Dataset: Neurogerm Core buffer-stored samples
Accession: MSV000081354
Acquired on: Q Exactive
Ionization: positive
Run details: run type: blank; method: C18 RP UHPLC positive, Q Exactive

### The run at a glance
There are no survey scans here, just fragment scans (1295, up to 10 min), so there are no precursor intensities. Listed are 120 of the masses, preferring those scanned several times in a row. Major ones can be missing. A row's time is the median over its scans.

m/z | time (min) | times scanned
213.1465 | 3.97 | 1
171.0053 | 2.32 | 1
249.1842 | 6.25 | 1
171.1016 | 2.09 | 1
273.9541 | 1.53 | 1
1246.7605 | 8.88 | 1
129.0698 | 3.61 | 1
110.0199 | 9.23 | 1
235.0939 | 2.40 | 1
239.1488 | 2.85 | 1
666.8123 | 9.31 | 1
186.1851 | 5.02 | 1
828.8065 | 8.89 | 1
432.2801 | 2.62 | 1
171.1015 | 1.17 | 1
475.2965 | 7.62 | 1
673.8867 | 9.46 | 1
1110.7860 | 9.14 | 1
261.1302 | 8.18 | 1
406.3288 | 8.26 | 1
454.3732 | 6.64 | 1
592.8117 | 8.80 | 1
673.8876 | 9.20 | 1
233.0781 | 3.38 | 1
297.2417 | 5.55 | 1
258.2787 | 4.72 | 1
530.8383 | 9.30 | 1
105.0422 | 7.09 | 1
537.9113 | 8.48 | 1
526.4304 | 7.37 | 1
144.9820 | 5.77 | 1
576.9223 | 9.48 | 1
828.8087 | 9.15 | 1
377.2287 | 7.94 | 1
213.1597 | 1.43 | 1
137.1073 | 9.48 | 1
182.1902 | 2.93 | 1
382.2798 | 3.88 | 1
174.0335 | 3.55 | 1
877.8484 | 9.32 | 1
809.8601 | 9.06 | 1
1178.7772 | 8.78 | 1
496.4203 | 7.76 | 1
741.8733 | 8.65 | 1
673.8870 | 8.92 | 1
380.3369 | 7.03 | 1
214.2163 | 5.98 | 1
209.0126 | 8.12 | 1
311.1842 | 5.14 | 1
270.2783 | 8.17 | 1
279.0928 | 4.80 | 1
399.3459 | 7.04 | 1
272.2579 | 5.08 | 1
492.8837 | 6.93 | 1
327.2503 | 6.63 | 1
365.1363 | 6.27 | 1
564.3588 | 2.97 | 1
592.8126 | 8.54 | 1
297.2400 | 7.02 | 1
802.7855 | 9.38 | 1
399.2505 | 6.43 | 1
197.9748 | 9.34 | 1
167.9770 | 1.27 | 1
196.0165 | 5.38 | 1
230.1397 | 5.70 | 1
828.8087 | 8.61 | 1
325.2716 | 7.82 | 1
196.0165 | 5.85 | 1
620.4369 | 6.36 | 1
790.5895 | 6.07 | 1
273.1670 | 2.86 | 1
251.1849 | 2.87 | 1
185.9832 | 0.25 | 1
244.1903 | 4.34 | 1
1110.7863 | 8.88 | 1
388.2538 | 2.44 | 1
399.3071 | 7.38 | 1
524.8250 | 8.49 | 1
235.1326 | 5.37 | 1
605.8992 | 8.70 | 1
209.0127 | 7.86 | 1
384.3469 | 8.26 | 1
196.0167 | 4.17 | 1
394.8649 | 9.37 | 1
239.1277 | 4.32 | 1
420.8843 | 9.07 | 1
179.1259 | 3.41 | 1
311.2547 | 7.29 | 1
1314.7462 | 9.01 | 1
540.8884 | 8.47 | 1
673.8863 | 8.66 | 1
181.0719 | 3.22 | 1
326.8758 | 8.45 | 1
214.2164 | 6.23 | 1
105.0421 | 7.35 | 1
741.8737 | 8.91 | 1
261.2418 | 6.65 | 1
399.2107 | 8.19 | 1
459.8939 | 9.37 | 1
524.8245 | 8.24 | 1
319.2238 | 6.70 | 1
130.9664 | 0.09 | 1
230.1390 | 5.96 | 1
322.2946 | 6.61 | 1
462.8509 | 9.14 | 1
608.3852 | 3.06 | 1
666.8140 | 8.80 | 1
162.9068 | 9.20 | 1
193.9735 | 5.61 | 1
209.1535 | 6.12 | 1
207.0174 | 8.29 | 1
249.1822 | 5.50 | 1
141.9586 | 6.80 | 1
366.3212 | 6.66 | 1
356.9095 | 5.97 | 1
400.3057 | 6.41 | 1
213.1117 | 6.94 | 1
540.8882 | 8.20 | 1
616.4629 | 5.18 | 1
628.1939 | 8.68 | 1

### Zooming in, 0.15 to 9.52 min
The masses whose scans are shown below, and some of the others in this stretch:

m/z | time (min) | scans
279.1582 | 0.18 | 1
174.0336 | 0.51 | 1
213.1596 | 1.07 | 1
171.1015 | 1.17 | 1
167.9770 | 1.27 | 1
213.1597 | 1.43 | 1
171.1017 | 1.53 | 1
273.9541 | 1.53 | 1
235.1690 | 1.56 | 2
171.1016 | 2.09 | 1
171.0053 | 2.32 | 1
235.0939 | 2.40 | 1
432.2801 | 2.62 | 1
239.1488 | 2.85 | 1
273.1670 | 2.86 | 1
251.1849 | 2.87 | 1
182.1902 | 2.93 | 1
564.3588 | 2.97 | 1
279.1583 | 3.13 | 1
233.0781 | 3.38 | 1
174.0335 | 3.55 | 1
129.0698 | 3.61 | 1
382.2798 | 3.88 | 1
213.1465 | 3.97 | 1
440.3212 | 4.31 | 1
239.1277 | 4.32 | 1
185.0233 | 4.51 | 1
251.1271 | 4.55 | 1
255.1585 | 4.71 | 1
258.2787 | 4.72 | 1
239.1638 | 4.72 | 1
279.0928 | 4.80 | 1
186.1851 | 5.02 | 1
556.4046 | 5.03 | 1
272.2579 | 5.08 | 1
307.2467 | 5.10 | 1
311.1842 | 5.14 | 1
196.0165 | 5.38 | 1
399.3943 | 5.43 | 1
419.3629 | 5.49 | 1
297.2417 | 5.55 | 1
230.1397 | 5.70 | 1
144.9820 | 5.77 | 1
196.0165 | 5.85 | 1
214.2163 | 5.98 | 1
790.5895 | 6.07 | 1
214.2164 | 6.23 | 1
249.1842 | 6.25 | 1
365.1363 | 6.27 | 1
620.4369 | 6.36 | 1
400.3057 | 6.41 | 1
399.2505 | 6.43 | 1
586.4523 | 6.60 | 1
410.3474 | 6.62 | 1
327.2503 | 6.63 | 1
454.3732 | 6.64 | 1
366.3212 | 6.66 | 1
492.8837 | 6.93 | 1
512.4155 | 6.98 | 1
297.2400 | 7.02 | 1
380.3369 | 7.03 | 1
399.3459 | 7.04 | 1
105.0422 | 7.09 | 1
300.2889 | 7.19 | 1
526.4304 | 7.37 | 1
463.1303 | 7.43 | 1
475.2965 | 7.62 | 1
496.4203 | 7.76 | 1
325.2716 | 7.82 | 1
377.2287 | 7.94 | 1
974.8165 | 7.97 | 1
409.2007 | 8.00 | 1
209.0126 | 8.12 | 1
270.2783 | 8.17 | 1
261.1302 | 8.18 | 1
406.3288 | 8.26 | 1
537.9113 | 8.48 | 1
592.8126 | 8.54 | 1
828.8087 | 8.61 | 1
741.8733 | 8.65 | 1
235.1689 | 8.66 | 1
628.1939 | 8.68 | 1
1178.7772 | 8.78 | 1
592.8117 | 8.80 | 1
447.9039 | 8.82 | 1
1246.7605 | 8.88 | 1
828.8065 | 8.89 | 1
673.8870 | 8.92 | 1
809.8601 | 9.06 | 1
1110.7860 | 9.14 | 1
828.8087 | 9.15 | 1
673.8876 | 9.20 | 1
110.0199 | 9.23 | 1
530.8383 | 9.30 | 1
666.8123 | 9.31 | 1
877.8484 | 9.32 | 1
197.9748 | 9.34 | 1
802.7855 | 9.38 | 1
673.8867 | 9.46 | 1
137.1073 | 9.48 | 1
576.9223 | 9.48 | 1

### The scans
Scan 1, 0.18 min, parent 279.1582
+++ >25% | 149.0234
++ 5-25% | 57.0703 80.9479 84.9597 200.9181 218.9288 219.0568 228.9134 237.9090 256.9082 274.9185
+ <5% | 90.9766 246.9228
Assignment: The ion is C16H23O4+. Class: Benzene and substituted derivatives.
Candidates for C16H22O4 [M+H]+, with the chance of each:
O=C1CCC2(CC1)OOC1(O2)C2CC3CC(C2)CC1C3: 16%
none of these: 84%
Assigned peaks:
m/z 149.0234 C8H5O3+
m/z 57.0703 C4H9+

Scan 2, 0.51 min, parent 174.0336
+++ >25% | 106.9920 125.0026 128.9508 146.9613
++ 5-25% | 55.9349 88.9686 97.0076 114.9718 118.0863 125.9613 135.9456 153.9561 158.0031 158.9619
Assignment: No formula scored well. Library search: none.

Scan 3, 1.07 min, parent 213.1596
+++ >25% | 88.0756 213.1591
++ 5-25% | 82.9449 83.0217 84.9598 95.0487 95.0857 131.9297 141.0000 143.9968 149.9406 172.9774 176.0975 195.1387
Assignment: Ion C11H21N2O2+, likely [M+H]+ of C11H20N2O2; structure open. Class: Oxazinanes.
Assigned peaks:
m/z 213.1591 precursor
m/z 95.0857 C7H11+
m/z 95.0487 C6H7O+
m/z 88.0756 C4H10NO+

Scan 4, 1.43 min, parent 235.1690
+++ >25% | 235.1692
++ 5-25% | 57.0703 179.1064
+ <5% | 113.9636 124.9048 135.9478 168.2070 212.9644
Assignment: Ion C15H23O2+, likely [M+H]+ of C15H22O2; structure open.
Candidates for C15H22O2 [M+H]+, with the chance of each:
3,5-Ditert-butyl-4-hydroxybenzaldehyde, CC(C)(C)c1cc(C=O)cc(C(C)(C)C)c1O: 21%
3,5-Di-tert-butylsalicylaldehyde, CC(C)(C)c1cc(C=O)c(O)c(C(C)(C)C)c1: 5%
6-tert-butyl-2,2,4-trimethyl-3H-1-benzofuran-5-ol, Cc1c(O)c(C(C)(C)C)cc2c1CC(C)(C)O2: 4%
none of these: 70%
Assigned peaks:
m/z 235.1692 precursor
m/z 179.1064 C11H15O2+ (C4H8 lost)
m/z 57.0703 C4H9+

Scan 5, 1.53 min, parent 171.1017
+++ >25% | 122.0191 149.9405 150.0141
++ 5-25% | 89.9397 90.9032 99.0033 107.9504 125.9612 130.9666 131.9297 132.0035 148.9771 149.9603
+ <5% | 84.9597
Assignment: Tentative composition C9H15O3+. This spectrum alone may not be enough to confirm it. Some main peaks are unassigned, so the spectrum may be mixed.

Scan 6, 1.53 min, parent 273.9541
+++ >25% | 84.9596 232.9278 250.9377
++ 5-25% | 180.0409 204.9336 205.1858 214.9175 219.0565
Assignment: Likely inorganic or metal-containing ion.

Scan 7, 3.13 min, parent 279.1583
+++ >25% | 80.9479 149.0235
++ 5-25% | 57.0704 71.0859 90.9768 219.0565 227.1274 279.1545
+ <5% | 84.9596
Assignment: [M+H]+ of C16H22O4; a weak lead is Dibutyl phthalate, CCCCOC(=O)c1ccccc1C(=O)OCCCC or something close to it. Class: Benzene and substituted derivatives. A better scan would help confirm this.
Assigned peaks:
m/z 227.1274 C12H19O4+ (C4H4 lost)
m/z 149.0235 C8H5O3+
m/z 71.0859 C5H11+
m/z 57.0704 C4H9+

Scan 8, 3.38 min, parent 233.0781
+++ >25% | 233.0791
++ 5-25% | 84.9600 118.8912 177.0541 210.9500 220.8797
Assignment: The ion is C11H14NaO4+. Another ion of the same compound would help confirm this.

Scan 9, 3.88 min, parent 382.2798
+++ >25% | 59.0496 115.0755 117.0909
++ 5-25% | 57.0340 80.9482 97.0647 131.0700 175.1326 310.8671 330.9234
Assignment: Ion C18H40NO7+, likely [M+NH4]+ of C18H36O7; structure open. Class: Organooxygen compounds.
Assigned peaks:
m/z 175.1326 C9H19O3+
m/z 131.0700 C6H11O3+
m/z 117.0909 C6H13O2+
m/z 115.0755 C6H11O2+
m/z 97.0647 C6H9O+
m/z 59.0496 C3H7O+
m/z 57.0340 C3H5O+

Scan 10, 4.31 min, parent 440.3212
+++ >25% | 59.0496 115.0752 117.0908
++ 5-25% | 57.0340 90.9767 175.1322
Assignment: Ion C21H46NO8+, likely [M+NH4]+ of C21H42O8; structure open. Class: Organooxygen compounds.
Candidates for C21H42O8 [M+NH4]+, with the chance of each:
CC(O)COC(C)COC(C)COC(C)COC(C)COC(C)COCC1CO1 (in silico): 10%
CC(=O)COC(C)COC(C)COC(C)COC(C)COC(C)COC(C)CO (in silico): 3%
none of these: 87%
Assigned peaks:
m/z 175.1322 C9H19O3+
m/z 117.0908 C6H13O2+
m/z 115.0752 C6H11O2+
m/z 59.0496 C3H7O+
m/z 57.0340 C3H5O+

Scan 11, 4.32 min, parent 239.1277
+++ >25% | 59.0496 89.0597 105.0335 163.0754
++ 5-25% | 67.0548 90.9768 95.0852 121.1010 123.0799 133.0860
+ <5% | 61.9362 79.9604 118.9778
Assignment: Ion C13H19O4+, likely [M+H]+ of C13H18O4; structure open.
Candidates for C13H18O4 [M+H]+, with the chance of each:
2-[2-(2-methoxyethoxy)ethoxy]-1-phenylethanone, COCCOCCOCC(=O)c1ccccc1: 14%
1-(2-hydroxypropoxy)propan-2-yl benzoate, CC(O)COCC(C)OC(=O)c1ccccc1: 9%
none of these: 77%
Assigned peaks:
m/z 163.0754 C10H11O2+ (C3H8O2 lost)
m/z 133.0860 C6H13O3+
m/z 123.0799 C8H11O+
m/z 121.1010 C9H13+
m/z 105.0335 C7H5O+
m/z 95.0852 C7H11+
m/z 89.0597 C4H9O2+
m/z 67.0548 C5H7+
m/z 59.0496 C3H7O+

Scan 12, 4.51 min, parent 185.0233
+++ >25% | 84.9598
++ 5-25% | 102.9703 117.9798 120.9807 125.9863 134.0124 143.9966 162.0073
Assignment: Likely calcium adduct ion: CaC5H9N2O3+.

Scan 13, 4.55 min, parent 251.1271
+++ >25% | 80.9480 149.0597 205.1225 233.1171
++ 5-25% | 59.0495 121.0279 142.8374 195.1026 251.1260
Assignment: Ion C14H19O4+, likely [M+H]+ of C14H18O4; structure open. Class: Organooxygen compounds.
Candidates for C14H18O4 [M+H]+, with the chance of each:
5-(4-ethoxyphenyl)-3-methyl-5-oxopentanoic acid, CCOc1ccc(C(=O)CC(C)CC(=O)O)cc1: 22%
6-(4-ethoxyphenyl)-6-oxohexanoic acid, CCOc1ccc(C(=O)CCCCC(=O)O)cc1: 17%
none of these: 61%
Assigned peaks:
m/z 251.1260 precursor
m/z 233.1171 C14H17O3+ (H2O lost)
m/z 205.1225 C13H17O2+ (CH2O2 lost)
m/z 195.1026 C11H15O3+ (C3H4O lost)
m/z 149.0597 C9H9O2+
m/z 121.0279 C7H5O2+
m/z 59.0495 C3H7O+

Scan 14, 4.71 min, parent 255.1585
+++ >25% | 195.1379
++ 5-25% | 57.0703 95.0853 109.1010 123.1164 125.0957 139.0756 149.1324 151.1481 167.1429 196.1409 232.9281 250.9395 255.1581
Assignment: The ion is C14H23O4+.
Assigned peaks:
m/z 255.1581 precursor
m/z 195.1379 C12H19O2+ (C2H4O2 lost)
m/z 167.1429 C11H19O+ (C3H4O3 lost)
m/z 151.1481 C11H19+
m/z 149.1324 C11H17+
m/z 139.0756 C8H11O2+
m/z 125.0957 C8H13O+
m/z 123.1164 C9H15+
m/z 109.1010 C8H13+
m/z 95.0853 C7H11+
m/z 57.0703 C4H9+

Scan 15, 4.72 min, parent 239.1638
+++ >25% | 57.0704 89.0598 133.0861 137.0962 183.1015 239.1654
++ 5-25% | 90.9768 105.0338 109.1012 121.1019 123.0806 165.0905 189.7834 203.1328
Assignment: Ion C14H23O3+, likely [M+H]+ of C14H22O3; structure open.
Assigned peaks:
m/z 239.1654 precursor
m/z 183.1015 C10H15O3+ (C4H8 lost)
m/z 165.0905 C10H13O2+ (C4H10O lost)
m/z 137.0962 C9H13O+
m/z 123.0806 C8H11O+
m/z 121.1019 C9H13+
m/z 109.1012 C8H13+
m/z 105.0338 C7H5O+
m/z 57.0704 C4H9+

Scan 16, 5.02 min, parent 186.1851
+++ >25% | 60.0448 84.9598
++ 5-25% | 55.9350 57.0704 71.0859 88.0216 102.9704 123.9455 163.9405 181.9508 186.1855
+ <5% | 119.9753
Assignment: Ion C11H24NO+, likely [M+H]+ of C11H23NO; structure open.
Assigned peaks:
m/z 186.1855 precursor
m/z 71.0859 C5H11+
m/z 60.0448 C2H6NO+
m/z 57.0704 C4H9+

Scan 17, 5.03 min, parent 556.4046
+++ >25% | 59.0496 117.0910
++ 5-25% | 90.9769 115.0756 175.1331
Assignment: Ion C27H58NO10+, likely [M+NH4]+ of C27H54O10; structure open. Class: Organooxygen compounds.
Candidates for C27H54O10 [M+NH4]+, with the chance of each:
CC(O)COC(C)COC(C)COC(C)COC(C)COC(C)COC(C)COC(C)COCC1CO1 (in silico): 11%
CC(CO)OCC(C)OCC(C)OCC(C)OCC(C)OCC(C)OCC(C)OCC(C)OCC1CO1 (in silico): 3%
none of these: 86%
Assigned peaks:
m/z 175.1331 C9H19O3+
m/z 117.0910 C6H13O2+
m/z 115.0756 C6H11O2+
m/z 59.0496 C3H7O+

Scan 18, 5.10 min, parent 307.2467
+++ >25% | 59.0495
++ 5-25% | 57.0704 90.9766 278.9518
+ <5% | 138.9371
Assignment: Tentative composition C16H35O5+.
Assigned peaks:
m/z 59.0495 C3H7O+
m/z 57.0704 C4H9+

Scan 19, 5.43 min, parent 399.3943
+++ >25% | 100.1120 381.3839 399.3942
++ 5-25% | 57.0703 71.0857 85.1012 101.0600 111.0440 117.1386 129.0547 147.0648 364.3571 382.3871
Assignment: Ion C24H51N2O2+, likely [M+H]+ of C24H50N2O2; structure open. Class: Fatty Acyls.
Assigned peaks:
m/z 399.3942 precursor
m/z 381.3839 C24H49N2O+ (H2O lost)
m/z 364.3571 C24H46NO+ (H2O + NH3 lost)
m/z 117.1386 C6H17N2+
m/z 111.0440 C6H7O2+
m/z 101.0600 C5H9O2+
m/z 100.1120 C6H14N+
m/z 85.1012 C6H13+
m/z 71.0857 C5H11+
m/z 57.0703 C4H9+

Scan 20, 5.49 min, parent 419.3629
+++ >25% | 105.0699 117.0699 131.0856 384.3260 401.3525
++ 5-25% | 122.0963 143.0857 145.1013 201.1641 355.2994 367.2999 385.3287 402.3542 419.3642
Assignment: Ion C26H47N2O2+, likely [M+H]+ of C26H46N2O2; structure open.
Assigned peaks:
m/z 419.3642 precursor
m/z 401.3525 C26H45N2O+ (H2O lost)
m/z 384.3260 C26H42NO+ (H2O + NH3 lost)
m/z 355.2994 C25H39O+
m/z 201.1641 C15H21+
m/z 145.1013 C11H13+
m/z 143.0857 C11H11+
m/z 131.0856 C10H11+
m/z 122.0963 C8H12N+
m/z 117.0699 C9H9+
m/z 105.0699 C8H9+

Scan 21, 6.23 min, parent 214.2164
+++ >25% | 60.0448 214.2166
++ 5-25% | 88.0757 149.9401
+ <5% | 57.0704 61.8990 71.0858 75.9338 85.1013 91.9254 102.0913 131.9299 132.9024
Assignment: Ion C13H28NO+, likely [M+H]+ of C13H27NO; structure open.
Candidates for C13H27NO [M+H]+, with the chance of each:
N-(9-methyldecyl)acetamide, CC(=O)NCCCCCCCCC(C)C: 19%
N-undecylacetamide, CCCCCCCCCCCNC(C)=O (in silico): 3%
none of these: 78%
Assigned peaks:
m/z 214.2166 precursor
m/z 102.0913 C5H12NO+
m/z 88.0757 C4H10NO+
m/z 85.1013 C6H13+
m/z 71.0858 C5H11+
m/z 60.0448 C2H6NO+
m/z 57.0704 C4H9+

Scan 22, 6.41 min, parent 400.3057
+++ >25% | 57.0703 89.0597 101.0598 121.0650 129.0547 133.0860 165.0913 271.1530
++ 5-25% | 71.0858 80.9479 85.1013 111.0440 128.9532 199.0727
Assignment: Ion C22H42NO5+, likely [M+NH4]+ of C22H38O5; structure open. Class: Benzene and substituted derivatives.
Candidates for C22H38O5 [M+NH4]+, with the chance of each:
Triton X-45(n=4), CC(C)(C)CC(C)(C)c1ccc(OCCOCCOCCOCCO)cc1: 28%
none of these: 72%
Assigned peaks:
m/z 271.1530 C14H23O5+
m/z 165.0913 C10H13O2+
m/z 129.0547 C6H9O3+
m/z 121.0650 C8H9O+
m/z 111.0440 C6H7O2+
m/z 101.0598 C5H9O2+
m/z 85.1013 C6H13+
m/z 71.0858 C5H11+
m/z 57.0703 C4H9+

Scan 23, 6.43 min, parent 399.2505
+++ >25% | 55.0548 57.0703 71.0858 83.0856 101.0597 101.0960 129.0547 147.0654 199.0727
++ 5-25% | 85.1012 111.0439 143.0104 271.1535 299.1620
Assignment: [M+H]+ of C18H39O7P; best candidate, uncertain: Tri(butoxyethyl)phosphate, CCCCOCCOP(=O)(OCCOCCCC)OCCOCCCC. Class: Organic phosphoric acids and derivatives.
Candidates for C18H39O7P [M+H]+, with the chance of each:
Tri(butoxyethyl)phosphate, CCCCOCCOP(=O)(OCCOCCCC)OCCOCCCC: 63%
none of these: 37%
Assigned peaks:
m/z 299.1620 C12H28O6P+
m/z 199.0727 C6H16O5P+
m/z 147.0654 C6H11O4+
m/z 143.0104 C2H8O5P+
m/z 129.0547 C6H9O3+
m/z 111.0439 C6H7O2+
m/z 101.0960 C6H13O+
m/z 101.0597 C5H9O2+
m/z 85.1012 C6H13+
m/z 83.0856 C6H11+
m/z 71.0858 C5H11+
m/z 57.0703 C4H9+
m/z 55.0548 C4H7+

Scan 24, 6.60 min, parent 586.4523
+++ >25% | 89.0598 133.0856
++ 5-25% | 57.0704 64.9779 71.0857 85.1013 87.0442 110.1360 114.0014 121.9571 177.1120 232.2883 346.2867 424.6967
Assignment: [M+NH4]+ of C29H60O10; a weak lead is CCCCCCCCCCCOCCOCCOCCOCCOCCOCCOCCOCCOCCO or something close to it. Class: Organooxygen compounds.
Assigned peaks:
m/z 177.1120 C8H17O4+
m/z 133.0856 C6H13O3+
m/z 89.0598 C4H9O2+
m/z 87.0442 C4H7O2+
m/z 85.1013 C6H13+
m/z 71.0857 C5H11+
m/z 57.0704 C4H9+

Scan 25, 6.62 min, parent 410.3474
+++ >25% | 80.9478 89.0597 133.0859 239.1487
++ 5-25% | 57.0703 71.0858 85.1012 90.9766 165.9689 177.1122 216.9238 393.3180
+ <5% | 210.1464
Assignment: [M+NH4]+ of C21H44O6; a weak lead is 2-[2-[2-[2-(2-undecoxyethoxy)ethoxy]ethoxy]ethoxy]ethanol, CCCCCCCCCCCOCCOCCOCCOCCOCCO or something close to it. Class: Organooxygen compounds.
Assigned peaks:
m/z 239.1487 C10H23O6+
m/z 85.1012 C6H13+
m/z 71.0858 C5H11+
m/z 57.0703 C4H9+

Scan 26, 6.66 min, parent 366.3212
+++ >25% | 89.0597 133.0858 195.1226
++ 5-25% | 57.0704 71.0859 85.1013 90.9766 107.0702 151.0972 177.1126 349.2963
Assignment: Ion C19H44NO5+, likely [M+NH4]+ of C19H40O5; structure open. Class: Organooxygen compounds.
Candidates for C19H40O5 [M+NH4]+, with the chance of each:
2-[2-[2-(2-undecoxyethoxy)ethoxy]ethoxy]ethanol, CCCCCCCCCCCOCCOCCOCCOCCO: 49%
none of these: 51%
Assigned peaks:
m/z 349.2963 C19H41O5+ (NH3 lost)
m/z 195.1226 C8H19O5+
m/z 151.0972 C6H15O4+
m/z 107.0702 C4H11O3+
m/z 85.1013 C6H13+
m/z 71.0859 C5H11+
m/z 57.0704 C4H9+

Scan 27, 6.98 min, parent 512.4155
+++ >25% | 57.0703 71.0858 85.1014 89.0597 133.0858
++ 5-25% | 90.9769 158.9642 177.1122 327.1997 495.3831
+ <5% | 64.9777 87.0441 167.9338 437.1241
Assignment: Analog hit: Polidocanol | CCCCCCCCCCCCOCCOCCOCCOCCOCCOCCOCCOCCOCCO | [M+NH4]+ | delta -88.0524 | -C4H8O2. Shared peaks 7, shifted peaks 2. Ion C26H58NO8+, neutral C26H54O8. The link is tentative.
Assigned peaks:
m/z 327.1997 C14H31O8+
m/z 177.1122 C8H17O4+
m/z 133.0858 C6H13O3+
m/z 89.0597 C4H9O2+
m/z 87.0441 C4H7O2+
m/z 85.1014 C6H13+
m/z 71.0858 C5H11+
m/z 57.0703 C4H9+

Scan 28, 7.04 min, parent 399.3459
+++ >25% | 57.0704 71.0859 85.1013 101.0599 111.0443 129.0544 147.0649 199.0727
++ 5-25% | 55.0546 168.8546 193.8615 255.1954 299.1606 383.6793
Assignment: Ion C24H47O4+, likely [M+H]+ of C24H46O4; structure open. Class: Fatty Acyls.
Candidates for C24H46O4 [M+H]+, with the chance of each:
bis(7-methyloctyl) hexanedioate, CC(C)CCCCCCOC(=O)CCCCC(=O)OCCCCCCC(C)C: 16%
dinonyl hexanedioate, CCCCCCCCCOC(=O)CCCCC(=O)OCCCCCCCCC: 3%
none of these: 81%
Assigned peaks:
m/z 255.1954 C15H27O3+
m/z 147.0649 C6H11O4+
m/z 129.0544 C6H9O3+
m/z 111.0443 C6H7O2+
m/z 101.0599 C5H9O2+
m/z 85.1013 C6H13+
m/z 71.0859 C5H11+
m/z 57.0704 C4H9+
m/z 55.0546 C4H7+

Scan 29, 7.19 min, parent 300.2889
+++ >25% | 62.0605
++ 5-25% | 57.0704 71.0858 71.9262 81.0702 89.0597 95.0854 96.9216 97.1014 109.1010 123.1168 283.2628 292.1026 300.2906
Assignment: Level 3: NAE 16:0 | C18H37NO2 | [M+H]+.
Assigned peaks:
m/z 300.2906 precursor
m/z 283.2628 C18H35O2+ (NH3 lost)
m/z 123.1168 C9H15+
m/z 109.1010 C8H13+
m/z 97.1014 C7H13+
m/z 95.0854 C7H11+
m/z 81.0702 C6H9+
m/z 71.0858 C5H11+
m/z 62.0605 C2H8NO+
m/z 57.0704 C4H9+

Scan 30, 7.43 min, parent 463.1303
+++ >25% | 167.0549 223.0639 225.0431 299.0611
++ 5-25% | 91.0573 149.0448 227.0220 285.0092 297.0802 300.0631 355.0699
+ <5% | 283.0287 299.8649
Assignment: Likely siloxane background ion.

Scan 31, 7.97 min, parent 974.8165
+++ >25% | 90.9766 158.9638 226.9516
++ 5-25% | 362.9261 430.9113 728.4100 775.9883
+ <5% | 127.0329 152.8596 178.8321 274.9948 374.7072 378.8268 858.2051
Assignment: Likely salt cluster ion.

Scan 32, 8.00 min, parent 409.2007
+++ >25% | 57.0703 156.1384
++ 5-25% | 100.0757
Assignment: Ion C18H37N2O2S3+, likely [M+H]+ of C18H36N2O2S3; structure open.
Candidates for C18H36N2O2S3 [M+H]+, with the chance of each:
S-(dibutylcarbamoyldisulfanyl) N,N-dibutylcarbamothioate, CCCCN(CCCC)C(=O)SSSC(=O)N(CCCC)CCCC: 62%
none of these: 38%
Assigned peaks:
m/z 156.1384 C9H18NO+
m/z 100.0757 C5H10NO+
m/z 57.0703 C4H9+

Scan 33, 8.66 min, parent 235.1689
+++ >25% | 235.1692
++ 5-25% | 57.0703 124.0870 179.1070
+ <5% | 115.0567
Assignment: Ion C15H23O2+, likely [M+H]+ of C15H22O2; structure open.
Candidates for C15H22O2 [M+H]+, with the chance of each:
3,5-Ditert-butyl-4-hydroxybenzaldehyde, CC(C)(C)c1cc(C=O)cc(C(C)(C)C)c1O: 36%
3,5-Di-tert-butylsalicylaldehyde, CC(C)(C)c1cc(C=O)c(O)c(C(C)(C)C)c1: 5%
3-tert-butyl-2-hydroxy-6-methyl-5-propan-2-ylbenzaldehyde, Cc1c(C(C)C)cc(C(C)(C)C)c(O)c1C=O: 3%
none of these: 56%
Assigned peaks:
m/z 235.1692 precursor
m/z 179.1070 C11H15O2+ (C4H8 lost)
m/z 57.0703 C4H9+

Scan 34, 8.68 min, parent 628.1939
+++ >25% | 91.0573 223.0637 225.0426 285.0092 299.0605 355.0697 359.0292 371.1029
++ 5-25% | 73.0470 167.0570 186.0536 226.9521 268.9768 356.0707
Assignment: Likely siloxane background ion.

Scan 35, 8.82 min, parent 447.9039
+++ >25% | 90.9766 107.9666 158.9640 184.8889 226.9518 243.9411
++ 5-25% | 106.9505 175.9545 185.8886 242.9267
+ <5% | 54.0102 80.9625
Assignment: Likely inorganic or metal-containing ion.

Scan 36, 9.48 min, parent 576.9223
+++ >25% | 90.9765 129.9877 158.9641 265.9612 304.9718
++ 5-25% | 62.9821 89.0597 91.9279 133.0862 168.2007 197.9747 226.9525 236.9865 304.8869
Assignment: Likely inorganic or metal-containing ion.

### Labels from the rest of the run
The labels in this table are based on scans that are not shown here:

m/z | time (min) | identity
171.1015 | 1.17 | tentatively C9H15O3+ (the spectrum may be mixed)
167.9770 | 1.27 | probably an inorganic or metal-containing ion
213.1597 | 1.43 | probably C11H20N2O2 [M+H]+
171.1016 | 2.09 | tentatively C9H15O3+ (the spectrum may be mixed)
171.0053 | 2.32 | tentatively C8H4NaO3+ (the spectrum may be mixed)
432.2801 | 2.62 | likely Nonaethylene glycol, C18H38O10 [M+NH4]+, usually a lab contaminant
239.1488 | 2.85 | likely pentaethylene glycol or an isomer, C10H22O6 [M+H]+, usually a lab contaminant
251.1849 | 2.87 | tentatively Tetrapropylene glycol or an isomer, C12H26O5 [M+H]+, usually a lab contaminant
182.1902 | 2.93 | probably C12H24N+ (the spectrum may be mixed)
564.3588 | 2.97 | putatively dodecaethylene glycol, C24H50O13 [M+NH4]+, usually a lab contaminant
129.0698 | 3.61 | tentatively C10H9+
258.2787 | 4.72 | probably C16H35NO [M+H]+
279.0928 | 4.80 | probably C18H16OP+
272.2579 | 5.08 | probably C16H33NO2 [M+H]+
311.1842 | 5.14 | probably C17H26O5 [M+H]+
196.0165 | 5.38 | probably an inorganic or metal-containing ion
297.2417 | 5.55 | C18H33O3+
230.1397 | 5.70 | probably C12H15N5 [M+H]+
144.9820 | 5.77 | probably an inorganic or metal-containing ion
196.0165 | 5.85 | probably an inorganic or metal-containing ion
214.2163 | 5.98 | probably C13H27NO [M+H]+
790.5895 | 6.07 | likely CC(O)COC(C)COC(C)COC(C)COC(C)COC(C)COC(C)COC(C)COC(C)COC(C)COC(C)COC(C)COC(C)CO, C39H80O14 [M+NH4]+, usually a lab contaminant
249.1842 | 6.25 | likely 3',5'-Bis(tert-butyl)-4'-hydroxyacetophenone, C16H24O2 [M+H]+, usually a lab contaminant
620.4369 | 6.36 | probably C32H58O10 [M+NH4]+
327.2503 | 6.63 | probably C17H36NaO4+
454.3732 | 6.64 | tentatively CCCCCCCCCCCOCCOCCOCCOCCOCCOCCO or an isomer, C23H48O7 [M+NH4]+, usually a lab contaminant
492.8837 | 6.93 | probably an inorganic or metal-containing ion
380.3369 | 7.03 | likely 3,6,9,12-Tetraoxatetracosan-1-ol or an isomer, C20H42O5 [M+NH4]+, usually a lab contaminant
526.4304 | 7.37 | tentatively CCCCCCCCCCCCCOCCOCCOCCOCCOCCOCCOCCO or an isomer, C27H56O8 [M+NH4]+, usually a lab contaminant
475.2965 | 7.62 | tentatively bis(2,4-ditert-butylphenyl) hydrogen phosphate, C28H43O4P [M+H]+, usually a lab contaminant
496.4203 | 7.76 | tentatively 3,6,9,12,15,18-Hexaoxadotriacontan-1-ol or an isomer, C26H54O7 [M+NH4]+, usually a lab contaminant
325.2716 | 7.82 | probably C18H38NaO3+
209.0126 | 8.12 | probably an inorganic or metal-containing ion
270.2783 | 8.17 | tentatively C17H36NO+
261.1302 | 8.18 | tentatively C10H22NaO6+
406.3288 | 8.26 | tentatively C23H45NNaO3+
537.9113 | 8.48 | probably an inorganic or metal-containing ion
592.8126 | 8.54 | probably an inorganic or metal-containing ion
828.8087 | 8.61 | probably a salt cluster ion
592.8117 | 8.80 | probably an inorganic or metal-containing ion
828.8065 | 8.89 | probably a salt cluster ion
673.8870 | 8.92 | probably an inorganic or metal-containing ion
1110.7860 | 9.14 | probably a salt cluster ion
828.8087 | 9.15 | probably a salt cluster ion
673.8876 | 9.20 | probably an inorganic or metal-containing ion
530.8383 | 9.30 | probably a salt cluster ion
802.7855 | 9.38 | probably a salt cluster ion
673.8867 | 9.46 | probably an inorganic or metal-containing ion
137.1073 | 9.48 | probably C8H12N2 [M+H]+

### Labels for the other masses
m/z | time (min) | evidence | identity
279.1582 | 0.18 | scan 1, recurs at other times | C16H23O4+ (perhaps background, or a peak's tail)
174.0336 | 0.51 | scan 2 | not assigned
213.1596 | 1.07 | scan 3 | probably C11H20N2O2 [M+H]+
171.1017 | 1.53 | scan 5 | tentatively C9H15O3+ (the spectrum may be mixed)
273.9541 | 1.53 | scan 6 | probably an inorganic or metal-containing ion
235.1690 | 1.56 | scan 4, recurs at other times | probably C15H22O2 [M+H]+ (perhaps background, or a peak's tail)
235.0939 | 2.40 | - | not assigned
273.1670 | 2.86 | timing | probably [M+Na]+ of the molecule that gives 251.1849 (tentatively Tetrapropylene glycol or an isomer), usually a lab contaminant
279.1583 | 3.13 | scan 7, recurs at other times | tentatively Dibutyl phthalate or an isomer, C16H22O4 [M+H]+, usually a lab contaminant (perhaps background, or a peak's tail)
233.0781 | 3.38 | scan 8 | probably C11H14NaO4+
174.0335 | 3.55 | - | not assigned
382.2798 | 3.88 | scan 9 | probably C18H36O7 [M+NH4]+
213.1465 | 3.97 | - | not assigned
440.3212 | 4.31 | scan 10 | probably C21H42O8 [M+NH4]+
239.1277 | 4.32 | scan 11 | probably C13H18O4 [M+H]+
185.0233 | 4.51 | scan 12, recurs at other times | probably a calcium adduct ion (perhaps background, or a peak's tail)
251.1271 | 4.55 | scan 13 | probably C14H18O4 [M+H]+
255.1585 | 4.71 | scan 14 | C14H23O4+
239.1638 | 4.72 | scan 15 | probably C14H22O3 [M+H]+
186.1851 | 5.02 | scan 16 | probably C11H23NO [M+H]+
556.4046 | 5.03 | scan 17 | probably C27H54O10 [M+NH4]+
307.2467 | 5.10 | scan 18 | tentatively C16H35O5+
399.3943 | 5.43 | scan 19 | probably C24H50N2O2 [M+H]+
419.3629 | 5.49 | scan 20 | probably C26H46N2O2 [M+H]+
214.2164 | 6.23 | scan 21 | probably C13H27NO [M+H]+
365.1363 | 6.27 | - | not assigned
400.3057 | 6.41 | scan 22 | probably C22H38O5 [M+NH4]+
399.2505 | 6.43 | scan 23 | tentatively Tri(butoxyethyl)phosphate, C18H39O7P [M+H]+, usually a lab contaminant
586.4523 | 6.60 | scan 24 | tentatively CCCCCCCCCCCOCCOCCOCCOCCOCCOCCOCCOCCOCCO or an isomer, C29H60O10 [M+NH4]+, usually a lab contaminant
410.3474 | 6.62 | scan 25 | tentatively 2-[2-[2-[2-(2-undecoxyethoxy)ethoxy]ethoxy]ethoxy]ethanol or an isomer, C21H44O6 [M+NH4]+, usually a lab contaminant
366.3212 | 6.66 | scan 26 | probably C19H40O5 [M+NH4]+
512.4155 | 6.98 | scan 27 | probably C26H54O8 [M+NH4]+
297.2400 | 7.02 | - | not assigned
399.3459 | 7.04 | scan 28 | probably C24H46O4 [M+H]+
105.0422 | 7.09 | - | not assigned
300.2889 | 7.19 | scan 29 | NAE 16:0, C18H37NO2 [M+H]+
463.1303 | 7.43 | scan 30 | probably a siloxane background ion
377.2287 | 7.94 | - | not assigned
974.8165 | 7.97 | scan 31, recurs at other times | probably a salt cluster ion (perhaps background, or a peak's tail)
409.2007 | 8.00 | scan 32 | probably C18H36N2O2S3 [M+H]+
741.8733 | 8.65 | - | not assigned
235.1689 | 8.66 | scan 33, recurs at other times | probably C15H22O2 [M+H]+ (perhaps background, or a peak's tail)
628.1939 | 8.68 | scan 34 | probably a siloxane background ion
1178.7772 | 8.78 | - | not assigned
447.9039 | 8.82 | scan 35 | probably an inorganic or metal-containing ion
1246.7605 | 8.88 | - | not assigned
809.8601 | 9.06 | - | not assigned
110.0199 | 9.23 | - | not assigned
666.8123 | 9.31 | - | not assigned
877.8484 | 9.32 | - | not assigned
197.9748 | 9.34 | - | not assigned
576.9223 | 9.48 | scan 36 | probably an inorganic or metal-containing ion

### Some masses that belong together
- At 2.87 min, 2 masses probably come from one molecule, tentatively Tetrapropylene glycol or an isomer (C12H26O5), usually a lab contaminant: 251.1849 [M+H]+ and 273.1670 [M+Na]+.